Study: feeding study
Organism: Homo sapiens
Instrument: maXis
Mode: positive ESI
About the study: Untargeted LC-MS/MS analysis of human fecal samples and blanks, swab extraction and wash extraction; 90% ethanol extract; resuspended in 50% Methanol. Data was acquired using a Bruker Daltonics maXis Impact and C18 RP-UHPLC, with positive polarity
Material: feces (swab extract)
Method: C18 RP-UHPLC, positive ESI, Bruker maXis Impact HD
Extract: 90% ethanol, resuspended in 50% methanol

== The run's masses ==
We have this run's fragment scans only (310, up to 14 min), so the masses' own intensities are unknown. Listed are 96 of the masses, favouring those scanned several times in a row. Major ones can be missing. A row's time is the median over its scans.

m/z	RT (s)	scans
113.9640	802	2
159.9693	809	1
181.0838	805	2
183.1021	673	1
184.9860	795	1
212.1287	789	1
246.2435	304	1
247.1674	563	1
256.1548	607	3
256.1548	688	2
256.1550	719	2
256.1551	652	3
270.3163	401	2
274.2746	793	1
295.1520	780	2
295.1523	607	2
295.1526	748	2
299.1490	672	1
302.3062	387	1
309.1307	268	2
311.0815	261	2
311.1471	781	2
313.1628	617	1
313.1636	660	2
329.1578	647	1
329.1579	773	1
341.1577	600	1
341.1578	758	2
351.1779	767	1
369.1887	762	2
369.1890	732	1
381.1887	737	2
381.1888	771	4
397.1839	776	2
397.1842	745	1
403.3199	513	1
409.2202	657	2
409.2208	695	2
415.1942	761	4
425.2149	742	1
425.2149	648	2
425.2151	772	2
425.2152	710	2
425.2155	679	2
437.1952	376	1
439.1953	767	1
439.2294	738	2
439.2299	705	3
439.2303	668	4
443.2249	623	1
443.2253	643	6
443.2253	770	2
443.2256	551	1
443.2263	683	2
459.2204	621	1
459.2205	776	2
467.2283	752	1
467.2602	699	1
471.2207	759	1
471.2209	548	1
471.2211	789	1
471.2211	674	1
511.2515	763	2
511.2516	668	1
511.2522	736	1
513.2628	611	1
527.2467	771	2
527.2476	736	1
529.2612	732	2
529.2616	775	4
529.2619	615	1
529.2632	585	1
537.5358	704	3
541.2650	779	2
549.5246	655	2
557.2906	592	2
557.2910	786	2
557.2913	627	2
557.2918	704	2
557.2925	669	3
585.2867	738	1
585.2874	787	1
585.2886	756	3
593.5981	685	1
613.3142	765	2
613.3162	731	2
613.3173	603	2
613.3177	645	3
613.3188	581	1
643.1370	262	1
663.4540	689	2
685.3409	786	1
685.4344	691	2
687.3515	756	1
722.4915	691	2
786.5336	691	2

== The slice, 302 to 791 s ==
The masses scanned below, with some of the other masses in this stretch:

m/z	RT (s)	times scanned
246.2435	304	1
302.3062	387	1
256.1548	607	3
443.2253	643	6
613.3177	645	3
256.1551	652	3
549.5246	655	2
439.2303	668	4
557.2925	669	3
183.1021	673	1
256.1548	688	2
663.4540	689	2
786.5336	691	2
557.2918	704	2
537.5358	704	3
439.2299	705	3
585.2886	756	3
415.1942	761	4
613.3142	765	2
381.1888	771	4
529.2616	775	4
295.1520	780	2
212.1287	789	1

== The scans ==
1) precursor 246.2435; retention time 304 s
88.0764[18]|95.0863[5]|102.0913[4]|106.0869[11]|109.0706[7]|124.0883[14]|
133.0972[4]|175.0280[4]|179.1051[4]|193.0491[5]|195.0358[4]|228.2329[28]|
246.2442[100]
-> Ion formula C14H32NO2+; adduct and structure open. Estimated probability 1.00.
Annotated peaks:
  m/z 88.0764 C4H10NO+ (C10H22O lost)
  m/z 95.0863 C7H11+
  m/z 102.0913 C5H12NO+ (C9H20O lost)
  m/z 106.0869 C4H12NO2+ (C10H20 lost)
  m/z 228.2329 C14H30NO+ (H2O lost)
  m/z 246.2442 precursor
Structure candidates, most likely first:
  2-[decyl(2-hydroxyethyl)amino]ethanol, CCCCCCCCCCN(CCO)CCO as [M+H]+ (45%)
  Myristic acid, CCCCCCCCCCCCCC(=O)O as [M+NH4]+ (7%)
  something else (48%)

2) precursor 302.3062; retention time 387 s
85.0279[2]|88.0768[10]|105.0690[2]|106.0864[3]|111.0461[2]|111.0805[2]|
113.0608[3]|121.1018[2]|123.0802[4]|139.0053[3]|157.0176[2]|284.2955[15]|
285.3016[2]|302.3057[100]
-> Ion formula C18H40NO2+; adduct and structure open. Estimated probability 0.97. Likely class: Fatty Acyls.
Annotated peaks:
  m/z 111.0805 C7H11O+
  m/z 121.1018 C9H13+
  m/z 284.2955 C18H38NO+ (H2O lost)
  m/z 302.3057 precursor

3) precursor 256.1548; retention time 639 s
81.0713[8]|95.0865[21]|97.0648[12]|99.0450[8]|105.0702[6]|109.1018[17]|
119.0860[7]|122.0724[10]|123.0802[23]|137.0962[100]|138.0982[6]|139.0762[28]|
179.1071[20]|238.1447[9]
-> Ion formula C13H22NO4+; adduct and structure open. Estimated probability 0.97.
Annotated peaks:
  m/z 81.0713 C6H9+ (C7H13NO4 lost)
  m/z 95.0865 C7H11+ (C6H11NO4 lost)
  m/z 97.0648 C6H9O+ (C7H13NO3 lost)
  m/z 99.0450 C5H7O2+ (C8H15NO2 lost)
  m/z 105.0702 C8H9+ (C5H13NO4 lost)
  m/z 109.1018 C8H13+ (C5H9NO4 lost)
  m/z 119.0860 C9H11+ (C4H11NO4 lost)
  m/z 139.0762 C8H11O2+ (C5H11NO2 lost)
  m/z 238.1447 C13H20NO3+ (H2O lost)

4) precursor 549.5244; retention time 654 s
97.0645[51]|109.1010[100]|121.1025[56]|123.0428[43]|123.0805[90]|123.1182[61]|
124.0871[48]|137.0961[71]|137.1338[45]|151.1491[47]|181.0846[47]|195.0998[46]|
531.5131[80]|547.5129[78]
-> The ion is best explained as C36H69O3+.
Annotated peaks:
  m/z 97.0645 C6H9O+
  m/z 109.1010 C8H13+
  m/z 121.1025 C9H13+
  m/z 123.1182 C9H15+
  m/z 137.1338 C10H17+
  m/z 151.1491 C11H19+
  m/z 531.5131 C36H67O2+ (H2O lost)

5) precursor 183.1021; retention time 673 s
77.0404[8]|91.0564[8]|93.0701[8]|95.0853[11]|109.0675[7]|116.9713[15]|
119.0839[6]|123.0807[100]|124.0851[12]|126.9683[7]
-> Ion formula C10H15O3+; adduct and structure open. Estimated probability 0.99.
Annotated peaks:
  m/z 93.0701 C7H9+ (C3H6O3 lost)
  m/z 95.0853 C7H11+ (C3H4O3 lost)
  m/z 119.0839 C9H11+ (CH2O2 + H2O lost)

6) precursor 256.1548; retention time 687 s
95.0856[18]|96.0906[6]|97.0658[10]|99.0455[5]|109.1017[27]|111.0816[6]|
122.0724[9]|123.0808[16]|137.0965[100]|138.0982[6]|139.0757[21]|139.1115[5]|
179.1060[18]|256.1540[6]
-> Ion formula C13H22NO4+; adduct and structure open. Estimated probability 0.97.
Annotated peaks:
  m/z 95.0856 C7H11+ (C6H11NO4 lost)
  m/z 97.0658 C6H9O+ (C7H13NO3 lost)
  m/z 99.0455 C5H7O2+ (C8H15NO2 lost)
  m/z 109.1017 C8H13+ (C5H9NO4 lost)
  m/z 111.0816 C7H11O+ (C6H11NO3 lost)
  m/z 139.0757 C8H11O2+ (C5H11NO2 lost)
  m/z 139.1115 C9H15O+ (C4H7NO3 lost)
  m/z 256.1540 precursor

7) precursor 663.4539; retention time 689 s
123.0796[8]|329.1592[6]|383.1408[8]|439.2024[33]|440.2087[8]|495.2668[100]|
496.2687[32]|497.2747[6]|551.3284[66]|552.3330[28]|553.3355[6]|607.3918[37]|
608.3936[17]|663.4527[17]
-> Formula C42H63O4P, ion [M+H]+. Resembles Tris(2,4-di-tert-butylphenyl)phosphate (O=P(Oc1ccc(C(C)(C)C)cc1C(C)(C)C)(Oc1ccc(C(C)(C)C)cc1C(C)(C)C)Oc1ccc(C(C)(C)C)cc1C(C)(C)C) but not peak for peak; possibly an isomer. (Organic phosphoric acids and derivatives).
Annotated peaks:
  m/z 383.1408 C22H24O4P+
  m/z 439.2024 C26H32O4P+
  m/z 495.2668 C30H40O4P+ (C12H24 lost)
  m/z 551.3284 C34H48O4P+ (C8H16 lost)
  m/z 607.3918 C38H56O4P+ (C4H8 lost)
  m/z 663.4527 precursor

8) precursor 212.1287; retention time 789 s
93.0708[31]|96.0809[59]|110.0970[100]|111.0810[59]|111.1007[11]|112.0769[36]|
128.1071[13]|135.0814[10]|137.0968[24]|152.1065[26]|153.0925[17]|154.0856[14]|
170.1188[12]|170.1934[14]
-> Ion formula C11H18NO3+; adduct and structure open. Estimated probability 0.99.
Annotated peaks:
  m/z 93.0708 C7H9+ (C4H9NO3 lost)
  m/z 96.0809 C6H10N+ (C5H8O3 lost)
  m/z 110.0970 C7H12N+ (C4H6O3 lost)
  m/z 111.0810 C7H11O+ (C4H7NO2 lost)
  m/z 112.0769 C6H10NO+ (C5H8O2 lost)
  m/z 128.1071 C7H14NO+ (C4H4O2 lost)
  m/z 135.0814 C9H11O+ (C2H7NO2 lost)
  m/z 152.1065 C9H14NO+ (C2H4O2 lost)
  m/z 153.0925 C9H13O2+ (C2H5NO lost)
  m/z 154.0856 C8H12NO2+ (C3H6O lost)
  m/z 170.1188 C9H16NO2+ (C2H2O lost)

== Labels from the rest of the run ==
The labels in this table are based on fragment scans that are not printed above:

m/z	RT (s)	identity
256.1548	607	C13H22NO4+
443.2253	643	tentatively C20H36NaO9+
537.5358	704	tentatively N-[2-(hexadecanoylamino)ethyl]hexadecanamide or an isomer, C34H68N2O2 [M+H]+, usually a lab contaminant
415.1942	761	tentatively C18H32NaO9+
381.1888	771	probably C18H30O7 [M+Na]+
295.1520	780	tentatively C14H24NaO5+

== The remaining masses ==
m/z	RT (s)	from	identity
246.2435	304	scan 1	C14H32NO2+
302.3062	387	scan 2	C18H40NO2+
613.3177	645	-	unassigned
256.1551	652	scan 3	C13H22NO4+
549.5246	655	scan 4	C36H69O3+
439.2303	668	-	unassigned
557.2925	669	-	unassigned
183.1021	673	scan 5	C10H15O3+
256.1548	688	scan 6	C13H22NO4+
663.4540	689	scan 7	tentatively Tris(2,4-di-tert-butylphenyl)phosphate or an isomer, C42H63O4P [M+H]+, usually a lab contaminant
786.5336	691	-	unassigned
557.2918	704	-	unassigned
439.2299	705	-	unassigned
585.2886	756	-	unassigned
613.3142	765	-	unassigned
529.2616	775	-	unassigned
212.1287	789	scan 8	C11H18NO3+